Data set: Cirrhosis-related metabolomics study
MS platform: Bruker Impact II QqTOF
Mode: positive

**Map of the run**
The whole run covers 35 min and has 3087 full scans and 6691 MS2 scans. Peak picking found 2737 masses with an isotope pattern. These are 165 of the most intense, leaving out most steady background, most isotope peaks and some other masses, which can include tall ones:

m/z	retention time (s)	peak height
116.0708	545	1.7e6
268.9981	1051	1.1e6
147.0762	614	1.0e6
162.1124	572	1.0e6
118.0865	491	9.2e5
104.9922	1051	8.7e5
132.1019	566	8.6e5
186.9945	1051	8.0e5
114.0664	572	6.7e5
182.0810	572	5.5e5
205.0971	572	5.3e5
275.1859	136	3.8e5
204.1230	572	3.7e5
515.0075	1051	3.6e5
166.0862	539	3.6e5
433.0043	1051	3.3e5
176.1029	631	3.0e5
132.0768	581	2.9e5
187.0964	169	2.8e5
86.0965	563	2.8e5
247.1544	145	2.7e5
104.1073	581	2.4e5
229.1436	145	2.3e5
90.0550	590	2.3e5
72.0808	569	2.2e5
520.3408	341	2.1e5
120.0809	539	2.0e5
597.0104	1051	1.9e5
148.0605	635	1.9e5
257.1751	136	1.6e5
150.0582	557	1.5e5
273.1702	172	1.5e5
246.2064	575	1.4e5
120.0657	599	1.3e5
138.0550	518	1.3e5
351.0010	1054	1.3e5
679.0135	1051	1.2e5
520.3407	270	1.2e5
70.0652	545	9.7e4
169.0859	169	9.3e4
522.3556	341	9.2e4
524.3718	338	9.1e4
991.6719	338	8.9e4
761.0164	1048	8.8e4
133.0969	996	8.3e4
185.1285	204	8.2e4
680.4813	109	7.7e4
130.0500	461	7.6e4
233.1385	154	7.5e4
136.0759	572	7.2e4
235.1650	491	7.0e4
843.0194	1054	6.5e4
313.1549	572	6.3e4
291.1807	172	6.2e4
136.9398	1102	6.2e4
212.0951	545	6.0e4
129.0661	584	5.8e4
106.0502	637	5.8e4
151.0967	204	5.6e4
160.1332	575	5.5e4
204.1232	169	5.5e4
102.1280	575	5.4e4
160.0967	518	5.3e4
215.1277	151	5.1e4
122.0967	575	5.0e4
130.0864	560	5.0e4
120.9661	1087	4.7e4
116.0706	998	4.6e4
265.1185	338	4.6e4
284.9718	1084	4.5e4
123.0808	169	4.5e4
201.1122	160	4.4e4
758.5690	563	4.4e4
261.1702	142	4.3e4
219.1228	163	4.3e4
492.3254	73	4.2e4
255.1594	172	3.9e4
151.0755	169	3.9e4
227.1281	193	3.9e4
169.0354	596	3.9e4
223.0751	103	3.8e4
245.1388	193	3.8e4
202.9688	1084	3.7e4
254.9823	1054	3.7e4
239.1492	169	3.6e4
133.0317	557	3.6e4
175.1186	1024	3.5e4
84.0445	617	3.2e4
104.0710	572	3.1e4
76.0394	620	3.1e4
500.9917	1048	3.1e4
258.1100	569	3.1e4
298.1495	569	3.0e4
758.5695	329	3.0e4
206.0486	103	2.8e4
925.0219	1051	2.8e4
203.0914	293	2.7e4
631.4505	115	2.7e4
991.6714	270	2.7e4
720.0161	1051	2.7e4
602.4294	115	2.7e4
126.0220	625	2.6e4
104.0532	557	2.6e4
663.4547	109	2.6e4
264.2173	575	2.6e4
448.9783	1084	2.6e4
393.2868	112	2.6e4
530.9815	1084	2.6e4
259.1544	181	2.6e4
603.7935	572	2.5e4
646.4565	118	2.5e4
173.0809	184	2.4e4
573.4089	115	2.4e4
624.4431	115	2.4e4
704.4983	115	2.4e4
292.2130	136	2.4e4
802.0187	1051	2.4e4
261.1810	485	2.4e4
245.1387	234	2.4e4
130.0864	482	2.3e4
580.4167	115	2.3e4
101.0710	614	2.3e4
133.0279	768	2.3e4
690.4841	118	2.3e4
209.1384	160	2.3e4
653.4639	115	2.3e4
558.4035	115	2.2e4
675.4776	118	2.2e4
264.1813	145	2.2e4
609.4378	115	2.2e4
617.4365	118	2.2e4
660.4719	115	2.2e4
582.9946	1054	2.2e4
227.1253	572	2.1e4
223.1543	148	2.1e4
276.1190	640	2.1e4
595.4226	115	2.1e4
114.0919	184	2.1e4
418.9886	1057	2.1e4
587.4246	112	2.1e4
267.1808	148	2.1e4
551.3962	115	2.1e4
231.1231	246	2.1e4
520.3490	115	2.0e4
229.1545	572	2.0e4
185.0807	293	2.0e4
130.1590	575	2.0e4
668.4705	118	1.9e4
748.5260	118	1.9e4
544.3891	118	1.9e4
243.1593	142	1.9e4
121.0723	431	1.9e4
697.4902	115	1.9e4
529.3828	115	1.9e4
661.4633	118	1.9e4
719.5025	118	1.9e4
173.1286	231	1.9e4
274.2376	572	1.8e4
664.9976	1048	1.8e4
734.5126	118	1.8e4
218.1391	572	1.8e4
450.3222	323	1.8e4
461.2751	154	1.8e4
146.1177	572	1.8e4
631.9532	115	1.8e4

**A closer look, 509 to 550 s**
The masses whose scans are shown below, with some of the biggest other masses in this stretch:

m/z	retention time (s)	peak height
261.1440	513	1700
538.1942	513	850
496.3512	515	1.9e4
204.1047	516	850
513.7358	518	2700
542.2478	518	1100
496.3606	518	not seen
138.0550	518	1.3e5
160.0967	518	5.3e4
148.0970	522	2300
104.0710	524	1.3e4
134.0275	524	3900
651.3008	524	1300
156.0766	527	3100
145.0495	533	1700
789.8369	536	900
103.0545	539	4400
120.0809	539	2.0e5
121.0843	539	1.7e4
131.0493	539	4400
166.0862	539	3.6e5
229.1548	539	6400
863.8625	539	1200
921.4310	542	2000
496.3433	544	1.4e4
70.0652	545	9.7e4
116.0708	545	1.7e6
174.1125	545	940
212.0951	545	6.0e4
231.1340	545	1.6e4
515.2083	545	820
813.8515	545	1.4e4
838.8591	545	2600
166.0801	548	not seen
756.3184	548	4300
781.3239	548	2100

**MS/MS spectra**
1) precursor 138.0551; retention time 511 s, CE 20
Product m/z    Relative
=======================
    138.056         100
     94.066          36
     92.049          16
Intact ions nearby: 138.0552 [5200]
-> The ion is C7H8NO2+. Estimated probability 1.00.
Peaks: 92.049 = C6H6N+ (CH2O2 lost); 94.066 = C6H8N+ (CO2 lost); 138.056 = precursor

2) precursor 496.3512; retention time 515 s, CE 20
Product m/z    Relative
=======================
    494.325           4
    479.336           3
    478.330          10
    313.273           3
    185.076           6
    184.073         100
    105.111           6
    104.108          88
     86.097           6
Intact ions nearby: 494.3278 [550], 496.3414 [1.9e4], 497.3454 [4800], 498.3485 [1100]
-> Low-mass fragments fit 104.108 C5H14NO+, 86.097 C5H12N+.

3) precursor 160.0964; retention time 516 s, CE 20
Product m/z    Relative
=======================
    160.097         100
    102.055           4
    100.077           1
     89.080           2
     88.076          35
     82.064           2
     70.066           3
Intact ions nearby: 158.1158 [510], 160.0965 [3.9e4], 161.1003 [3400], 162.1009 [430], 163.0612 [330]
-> Ion C7H14NO3+, likely [M+H]+ of C7H13NO3; structure open. Estimated probability 0.83.
Peaks: 70.066 = C4H8N+ (C3H6O3 lost); 88.076 = C4H10NO+ (C3H4O2 lost); 100.077 = C5H10NO+ (C2H4O2 lost); 102.055 = C4H8NO2+ (C3H6O lost); 160.097 = precursor

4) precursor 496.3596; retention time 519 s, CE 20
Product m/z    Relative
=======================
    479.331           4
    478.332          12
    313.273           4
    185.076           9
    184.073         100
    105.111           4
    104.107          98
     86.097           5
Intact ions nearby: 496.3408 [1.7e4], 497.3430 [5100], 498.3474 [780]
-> Low-mass fragments fit 104.107 C5H14NO+, 86.097 C5H12N+.

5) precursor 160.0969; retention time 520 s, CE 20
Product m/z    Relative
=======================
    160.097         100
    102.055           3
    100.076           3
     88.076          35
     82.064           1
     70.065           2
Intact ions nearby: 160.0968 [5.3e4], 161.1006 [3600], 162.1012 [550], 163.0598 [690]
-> Ion C7H14NO3+, likely [M+H]+ of C7H13NO3; structure open. A better scan would help confirm this. Estimated probability 0.79.
Peaks: 70.065 = C4H8N+ (C3H6O3 lost); 88.076 = C4H10NO+ (C3H4O2 lost); 100.076 = C5H10NO+ (C2H4O2 lost); 102.055 = C4H8NO2+ (C3H6O lost); 160.097 = precursor

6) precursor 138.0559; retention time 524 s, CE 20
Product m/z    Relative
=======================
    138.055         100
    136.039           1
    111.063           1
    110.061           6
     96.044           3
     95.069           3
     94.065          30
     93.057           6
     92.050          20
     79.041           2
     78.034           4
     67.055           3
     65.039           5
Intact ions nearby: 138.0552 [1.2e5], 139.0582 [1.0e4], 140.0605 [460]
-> The ion is C7H8NO2+. Estimated probability 1.00. Likely class: Pyridines and derivatives.
Peaks: 65.039 = C5H5+ (C2H3NO2 lost); 67.055 = C5H7+ (C2HNO2 lost); 78.034 = C5H4N+ (C2H4O2 lost); 92.050 = C6H6N+ (CH2O2 lost); 93.057 = C6H7N+•; 94.065 = C6H8N+ (CO2 lost); 96.044 = C5H6NO+ (C2H2O lost); 110.061 = C6H8NO+ (CO lost); 138.055 = precursor

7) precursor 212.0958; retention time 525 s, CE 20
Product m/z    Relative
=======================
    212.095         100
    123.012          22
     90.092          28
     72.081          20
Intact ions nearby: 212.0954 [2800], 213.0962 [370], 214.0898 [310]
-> The ion is C7H18NO4S+. Estimated probability 1.00. Likely class: Organic sulfonic acids and derivatives.
Peaks: 72.081 = C4H10N+ (C3H8O4S lost); 90.092 = C4H12NO+ (C3H6O3S lost); 123.012 = C3H7O3S+ (C4H11NO lost); 212.095 = precursor

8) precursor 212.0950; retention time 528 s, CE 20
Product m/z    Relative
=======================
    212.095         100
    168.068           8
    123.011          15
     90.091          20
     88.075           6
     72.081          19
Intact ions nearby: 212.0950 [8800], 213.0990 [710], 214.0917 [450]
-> The ion is C7H18NO4S+. Estimated probability 1.00. Likely class: Organic sulfonic acids and derivatives.
Peaks: 72.081 = C4H10N+ (C3H8O4S lost); 88.075 = C4H10NO+ (C3H8O3S lost); 90.091 = C4H12NO+ (C3H6O3S lost); 123.011 = C3H7O3S+ (C4H11NO lost); 168.068 = C5H14NO3S+ (C2H4O lost); 212.095 = precursor

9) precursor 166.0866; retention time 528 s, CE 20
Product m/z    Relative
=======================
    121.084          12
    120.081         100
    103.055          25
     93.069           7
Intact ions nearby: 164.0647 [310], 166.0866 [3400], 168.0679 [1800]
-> Best structure, with high confidence: Phenylalanine, NC(Cc1ccccc1)C(=O)O (C9H11NO2, [M+H]+). Estimated probability 0.94. Likely class: Carboxylic acids and derivatives.
Chance of each structure for C9H11NO2 [M+H]+: Phenylalanine, NC(Cc1ccccc1)C(=O)O, p=0.94; not listed, p=0.06
Peaks: 93.069 = C7H9+ (C2H3NO2 lost); 103.055 = C8H7+ (CH5NO2 lost); 120.081 = C8H10N+ phenylalanine immonium

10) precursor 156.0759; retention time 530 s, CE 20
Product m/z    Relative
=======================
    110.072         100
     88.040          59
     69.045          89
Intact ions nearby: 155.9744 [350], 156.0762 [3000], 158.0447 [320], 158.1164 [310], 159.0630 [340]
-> [M+H]+ of C6H9N3O2, probably 3-(1-Pyrazolyl)-alanine, NC(Cn1cccn1)C(=O)O. Estimated probability 0.78. Likely class: Carboxylic acids and derivatives.
Chance of each structure for C6H9N3O2 [M+H]+: 3-(1-Pyrazolyl)-alanine, NC(Cn1cccn1)C(=O)O, p=0.78; not listed, p=0.22
Peaks: 69.045 = C3H5N2+ (C3H5NO2 lost); 88.040 = C3H6NO2+ (C3H4N2 lost); 110.072 = C5H8N3+ (CH2O2 lost)

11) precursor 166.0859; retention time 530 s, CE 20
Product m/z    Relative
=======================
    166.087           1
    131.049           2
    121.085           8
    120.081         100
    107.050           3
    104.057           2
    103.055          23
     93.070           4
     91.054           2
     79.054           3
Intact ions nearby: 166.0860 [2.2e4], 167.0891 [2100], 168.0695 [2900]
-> Putatively Phenylalanine (C9H11NO2, [M+H]+): NC(Cc1ccccc1)C(=O)O No standard was run, so an isomer is possible. Compound class: Organic acids and derivatives > Carboxylic acids and derivatives.
Peaks: 79.054 = C6H7+ (C3H5NO2 lost); 91.054 = C7H7+ (C2H5NO2 lost); 93.070 = C7H9+ (C2H3NO2 lost); 103.055 = C8H7+ (CH5NO2 lost); 107.050 = C7H7O+ (C2H5NO lost); 120.081 = C8H10N+ (CH2O2 lost); 166.087 = precursor

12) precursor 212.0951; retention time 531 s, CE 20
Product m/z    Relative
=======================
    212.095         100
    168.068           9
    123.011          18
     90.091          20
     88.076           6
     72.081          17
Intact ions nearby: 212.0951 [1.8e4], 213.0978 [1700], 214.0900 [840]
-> The ion is C7H18NO4S+. Estimated probability 1.00. Likely class: Organic sulfonic acids and derivatives.
Peaks: 72.081 = C4H10N+ (C3H8O4S lost); 88.076 = C4H10NO+ (C3H8O3S lost); 90.091 = C4H12NO+ (C3H6O3S lost); 123.011 = C3H7O3S+ (C4H11NO lost); 212.095 = precursor

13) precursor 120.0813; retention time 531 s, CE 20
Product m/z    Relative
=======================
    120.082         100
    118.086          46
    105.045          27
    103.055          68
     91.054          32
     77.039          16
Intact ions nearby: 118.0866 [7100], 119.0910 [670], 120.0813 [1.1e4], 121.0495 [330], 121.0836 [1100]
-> Elutes with scan 9, which has this ion among its fragments, so it may be a piece broken off in the ion source. Going by this scan only: The ion is C8H10N+. May be an in-source fragment. Estimated probability 0.99.
Peaks: 77.039 = C6H5+ (C2H5N lost); 91.054 = C7H7+ (CH3N lost); 103.055 = C8H7+ (NH3 lost); 120.082 = precursor

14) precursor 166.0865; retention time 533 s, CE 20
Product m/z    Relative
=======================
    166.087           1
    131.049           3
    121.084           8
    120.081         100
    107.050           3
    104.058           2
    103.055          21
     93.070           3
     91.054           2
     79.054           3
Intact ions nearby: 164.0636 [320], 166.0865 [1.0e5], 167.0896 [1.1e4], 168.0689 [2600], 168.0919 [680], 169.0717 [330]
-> [M+H]+, C9H11NO2, c1ccccc1CC(N)C(=O)O, Phenylalanine [level 2]. (Organic acids and derivatives / Carboxylic acids and derivatives).
Peaks: 79.054 = C6H7+ (C3H5NO2 lost); 91.054 = C7H7+ (C2H5NO2 lost); 93.070 = C7H9+ (C2H3NO2 lost); 103.055 = C8H7+ (CH5NO2 lost); 107.050 = C7H7O+ (C2H5NO lost); 120.081 = C8H10N+ (CH2O2 lost); 131.049 = C9H7O+ (H2O + NH3 lost); 166.087 = precursor

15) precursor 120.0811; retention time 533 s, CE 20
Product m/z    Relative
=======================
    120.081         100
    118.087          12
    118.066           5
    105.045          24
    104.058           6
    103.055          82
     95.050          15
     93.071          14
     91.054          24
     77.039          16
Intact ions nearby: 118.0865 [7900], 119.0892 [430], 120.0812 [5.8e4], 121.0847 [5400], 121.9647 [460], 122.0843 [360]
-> Elutes with scan 9, which has this ion among its fragments, so it may be a piece formed before the scan. Without that clue: The ion is C8H10N+. May be an in-source fragment. Estimated probability 1.00.
Peaks: 77.039 = C6H5+ (C2H5N lost); 91.054 = C7H7+ (CH3N lost); 93.071 = C7H9+ (HCN lost); 103.055 = C8H7+ (NH3 lost); 120.081 = precursor

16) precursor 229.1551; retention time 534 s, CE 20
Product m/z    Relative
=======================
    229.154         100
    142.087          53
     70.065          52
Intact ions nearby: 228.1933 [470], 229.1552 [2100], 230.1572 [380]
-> Ion formula probably C11H21N2O3+. Estimated probability 0.78. Likely class: Carboxylic acids and derivatives.
Peaks: 70.065 = C4H8N+ (C7H13NO3 lost); 142.087 = C7H12NO2+ (C4H9NO lost); 229.154 = precursor

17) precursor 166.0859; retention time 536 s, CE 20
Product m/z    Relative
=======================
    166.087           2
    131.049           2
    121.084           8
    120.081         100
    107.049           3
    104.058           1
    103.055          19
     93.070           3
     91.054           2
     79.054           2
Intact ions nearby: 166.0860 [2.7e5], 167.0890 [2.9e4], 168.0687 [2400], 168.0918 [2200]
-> C9H11NO2, seen as [M+H]+. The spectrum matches Phenylalanine, NC(Cc1ccccc1)C(=O)O (MSI level 2). (Organic acids and derivatives > Carboxylic acids and derivatives).
Peaks: 79.054 = C6H7+ (C3H5NO2 lost); 91.054 = C7H7+ (C2H5NO2 lost); 93.070 = C7H9+ (C2H3NO2 lost); 103.055 = C8H7+ (CH5NO2 lost); 107.049 = C7H7O+ (C2H5NO lost); 120.081 = C8H10N+ (CH2O2 lost); 131.049 = C9H7O+ (H2O + NH3 lost); 166.087 = precursor

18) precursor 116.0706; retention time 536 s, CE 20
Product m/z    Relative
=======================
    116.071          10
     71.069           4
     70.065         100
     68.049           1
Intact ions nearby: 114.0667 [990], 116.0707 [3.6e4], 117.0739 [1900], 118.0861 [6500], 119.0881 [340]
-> Ion C5H10NO2+, likely [M+H]+ of C5H9NO2; structure open. Estimated probability 0.72. Likely class: Carboxylic acids and derivatives.
Chance of each structure for C5H9NO2 [M+H]+: Proline, O=C(O)C1CCCN1, p=0.16; 2-amino-3-methylbut-3-enoic acid, C=C(C)C(N)C(=O)O, p=0.05; Allylglycine, C=CCC(N)C(=O)O, p=0.04; not listed, p=0.75
Peaks: 70.065 = C4H8N+ (CH2O2 lost); 116.071 = precursor

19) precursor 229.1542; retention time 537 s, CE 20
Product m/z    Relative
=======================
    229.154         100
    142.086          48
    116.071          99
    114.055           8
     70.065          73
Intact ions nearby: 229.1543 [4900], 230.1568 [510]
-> Ion C11H21N2O3+, likely [M+H]+ of C11H20N2O3; structure open. Estimated probability 0.79. Likely class: Carboxylic acids and derivatives.
Peaks: 70.065 = C4H8N+ (C7H13NO3 lost); 114.055 = C5H8NO2+ (C6H13NO lost); 116.071 = C5H10NO2+ (C6H11NO lost); 142.086 = C7H12NO2+ (C4H9NO lost); 229.154 = precursor

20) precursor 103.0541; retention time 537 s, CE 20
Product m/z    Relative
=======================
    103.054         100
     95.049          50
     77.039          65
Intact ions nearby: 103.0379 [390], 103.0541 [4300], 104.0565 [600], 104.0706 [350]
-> Comes out with scan 9, which has this ion among its fragments, so it may be a piece broken off in the ion source. Without that clue: The ion is C8H7+. Estimated probability 1.00.
Peaks: 77.039 = C6H5+ (C2H2 lost); 103.054 = precursor

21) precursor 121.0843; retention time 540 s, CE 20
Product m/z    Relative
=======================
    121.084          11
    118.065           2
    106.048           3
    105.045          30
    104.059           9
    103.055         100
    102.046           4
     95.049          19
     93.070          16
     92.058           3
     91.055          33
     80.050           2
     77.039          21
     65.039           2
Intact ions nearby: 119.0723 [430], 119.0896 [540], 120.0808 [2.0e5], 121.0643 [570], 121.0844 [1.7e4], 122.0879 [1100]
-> The ion is C8H10N+. What was isolated is the M+1 isotope of that ion. Estimated probability 0.95.

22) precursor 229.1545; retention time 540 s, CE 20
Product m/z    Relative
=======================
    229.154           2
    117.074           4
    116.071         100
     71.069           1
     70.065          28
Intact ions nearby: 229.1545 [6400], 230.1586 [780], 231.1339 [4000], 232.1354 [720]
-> Ion C11H21N2O3+, likely [M+H]+ of C11H20N2O3; structure open. Estimated probability 0.84. Likely class: Carboxylic acids and derivatives.
Peaks: 70.065 = C4H8N+ (C7H13NO3 lost); 116.071 = C5H10NO2+ (C6H11NO lost); 229.154 = precursor

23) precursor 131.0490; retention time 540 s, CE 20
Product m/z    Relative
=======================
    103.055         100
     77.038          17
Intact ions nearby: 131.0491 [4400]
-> The ion is C9H7O+. Estimated probability 1.00.
Peaks: 77.038 = C6H5+ (C3H2O lost); 103.055 = C8H7+ (CO lost)

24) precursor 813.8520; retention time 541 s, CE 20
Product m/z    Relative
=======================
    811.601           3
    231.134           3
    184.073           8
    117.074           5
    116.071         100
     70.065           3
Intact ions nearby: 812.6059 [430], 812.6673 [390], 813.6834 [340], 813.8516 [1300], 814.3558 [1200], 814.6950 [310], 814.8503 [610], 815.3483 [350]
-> Likely multiply charged ion. This ion alone may not settle the call. Estimated probability 0.90. The spectrum may be mixed.

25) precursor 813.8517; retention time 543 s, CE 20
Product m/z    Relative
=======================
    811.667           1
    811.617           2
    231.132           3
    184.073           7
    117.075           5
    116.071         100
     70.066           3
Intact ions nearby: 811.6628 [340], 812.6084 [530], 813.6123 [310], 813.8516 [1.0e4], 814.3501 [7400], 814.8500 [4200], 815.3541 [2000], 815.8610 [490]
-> Likely multiply charged ion. This ion alone may not settle the call. Estimated probability 0.90.

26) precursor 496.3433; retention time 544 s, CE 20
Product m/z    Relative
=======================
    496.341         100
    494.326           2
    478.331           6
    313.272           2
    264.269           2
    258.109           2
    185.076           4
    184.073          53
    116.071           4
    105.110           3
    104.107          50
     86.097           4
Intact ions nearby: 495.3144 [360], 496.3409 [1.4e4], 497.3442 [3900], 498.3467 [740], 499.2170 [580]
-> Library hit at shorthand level: LPC 16:0 | C24H51NO7P | [M]+. The spectrum gives chain length, not branching or attachment site.
Peaks: 86.097 = C5H12N+; 104.107 = C5H14NO+; 184.073 = C5H15NO4P+; 258.109 = C8H21NO6P+; 313.272 = C19H37O3+ (C5H14NO4P lost); 478.331 = C24H49NO6P+ (H2O lost); 496.341 = precursor

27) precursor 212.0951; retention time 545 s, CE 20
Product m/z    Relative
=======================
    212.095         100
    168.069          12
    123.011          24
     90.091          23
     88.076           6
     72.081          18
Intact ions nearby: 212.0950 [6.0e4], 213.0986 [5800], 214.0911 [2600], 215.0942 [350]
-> The ion is C7H18NO4S+. Estimated probability 1.00. Likely class: Organic sulfonic acids and derivatives.
Peaks: 72.081 = C4H10N+ (C3H8O4S lost); 88.076 = C4H10NO+ (C3H8O3S lost); 90.091 = C4H12NO+ (C3H6O3S lost); 123.011 = C3H7O3S+ (C4H11NO lost); 168.069 = C5H14NO3S+ (C2H4O lost); 212.095 = precursor

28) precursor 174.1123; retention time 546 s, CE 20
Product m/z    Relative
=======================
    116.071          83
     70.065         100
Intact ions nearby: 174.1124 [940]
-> Ion C8H16NO3+, likely [M+H]+ of C8H15NO3; structure open. Estimated probability 0.87.
Peaks: 70.065 = C4H8N+ (C4H8O3 lost); 116.071 = C5H10NO2+ (C3H6O lost)

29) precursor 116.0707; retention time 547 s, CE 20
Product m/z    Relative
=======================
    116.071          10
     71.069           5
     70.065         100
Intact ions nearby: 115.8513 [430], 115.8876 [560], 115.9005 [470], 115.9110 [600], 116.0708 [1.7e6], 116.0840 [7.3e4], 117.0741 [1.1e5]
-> The ion is C5H10NO2+. Estimated probability 1.00. Likely class: Carboxylic acids and derivatives. May be an in-source fragment.
Peaks: 70.065 = C4H8N+ (CH2O2 lost); 116.071 = precursor

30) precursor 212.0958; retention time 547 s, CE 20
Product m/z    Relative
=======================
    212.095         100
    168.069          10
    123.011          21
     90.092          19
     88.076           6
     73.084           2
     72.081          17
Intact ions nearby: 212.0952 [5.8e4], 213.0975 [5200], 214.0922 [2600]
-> The ion is C7H18NO4S+. Estimated probability 1.00. Likely class: Organic sulfonic acids and derivatives.
Peaks: 72.081 = C4H10N+ (C3H8O4S lost); 88.076 = C4H10NO+ (C3H8O3S lost); 90.092 = C4H12NO+ (C3H6O3S lost); 123.011 = C3H7O3S+ (C4H11NO lost); 168.069 = C5H14NO3S+ (C2H4O lost); 212.095 = precursor

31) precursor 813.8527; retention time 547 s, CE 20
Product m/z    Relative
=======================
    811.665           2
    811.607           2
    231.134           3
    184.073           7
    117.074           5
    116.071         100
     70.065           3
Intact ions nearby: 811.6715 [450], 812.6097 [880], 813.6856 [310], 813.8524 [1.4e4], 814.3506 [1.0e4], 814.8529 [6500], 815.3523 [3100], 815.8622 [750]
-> Likely multiply charged ion. This ion alone may not settle the call. Estimated probability 0.90.

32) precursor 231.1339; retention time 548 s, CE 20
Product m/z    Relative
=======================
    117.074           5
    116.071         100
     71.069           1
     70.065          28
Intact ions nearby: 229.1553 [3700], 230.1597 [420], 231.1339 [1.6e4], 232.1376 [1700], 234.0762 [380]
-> Comes out with scan 18, and together they fit one molecule, C5H9NO2, as [M+H]+ there and [2M+H]+ here. So this ion is probably C10H19N2O4+.
Peaks: 70.065 = C4H8N+ (C6H11NO4 lost); 116.071 = C5H10NO2+ (C5H9NO2 lost)

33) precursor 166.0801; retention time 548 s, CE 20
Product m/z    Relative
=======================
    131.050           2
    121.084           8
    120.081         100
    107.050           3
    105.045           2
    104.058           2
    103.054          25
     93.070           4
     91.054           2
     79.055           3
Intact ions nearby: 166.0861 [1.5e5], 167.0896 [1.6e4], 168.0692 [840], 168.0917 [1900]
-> No annotation.

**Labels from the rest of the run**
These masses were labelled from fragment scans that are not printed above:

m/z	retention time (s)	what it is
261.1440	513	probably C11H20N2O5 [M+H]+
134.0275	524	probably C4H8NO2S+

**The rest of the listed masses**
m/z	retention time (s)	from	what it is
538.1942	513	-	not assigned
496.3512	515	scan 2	not assigned
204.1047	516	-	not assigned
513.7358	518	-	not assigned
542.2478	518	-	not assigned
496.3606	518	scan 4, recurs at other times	not assigned (perhaps background, or a peak's tail)
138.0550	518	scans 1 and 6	C7H8NO2+
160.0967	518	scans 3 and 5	probably C7H13NO3 [M+H]+
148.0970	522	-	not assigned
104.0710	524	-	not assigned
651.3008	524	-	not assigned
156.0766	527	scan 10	likely 3-(1-Pyrazolyl)-alanine, C6H9N3O2 [M+H]+
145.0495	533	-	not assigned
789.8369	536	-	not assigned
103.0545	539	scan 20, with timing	C8H7+, probably an in-source fragment of the molecule that gives 166.0862 (Phenylalanine)
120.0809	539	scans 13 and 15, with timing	C8H10N+, probably an in-source fragment of the molecule that gives 166.0862 (Phenylalanine)
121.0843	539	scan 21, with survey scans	probably an isotope peak of 120.0809
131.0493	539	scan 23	C9H7O+
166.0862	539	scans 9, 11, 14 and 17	Phenylalanine, C9H11NO2 [M+H]+
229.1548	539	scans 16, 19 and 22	probably C11H20N2O3 [M+H]+
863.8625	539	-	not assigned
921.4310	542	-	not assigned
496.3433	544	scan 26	putatively LPC 16:0, C24H51NO7P [M]+
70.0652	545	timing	probably an in-source fragment of the molecule that gives 116.0708 (C5H9NO2)
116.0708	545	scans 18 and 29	probably C5H9NO2 [M+H]+
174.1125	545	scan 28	probably C8H15NO3 [M+H]+
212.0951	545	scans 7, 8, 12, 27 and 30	C7H18NO4S+
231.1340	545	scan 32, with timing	probably [2M+H]+ of the molecule that gives 116.0708 (C5H9NO2)
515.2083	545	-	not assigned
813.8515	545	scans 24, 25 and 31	probably a multiply charged ion
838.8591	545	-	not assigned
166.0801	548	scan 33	not assigned
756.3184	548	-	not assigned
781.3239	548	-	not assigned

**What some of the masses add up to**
- At 539 s, 3 masses probably come from one molecule, Phenylalanine (C9H11NO2): 166.0862 [M+H]+, 103.0545 fragment and 120.0809 fragment.
- At 545 s, 3 masses probably come from one molecule, C5H9NO2: 116.0708 [M+H]+, 231.1340 [2M+H]+ and 70.0652 fragment.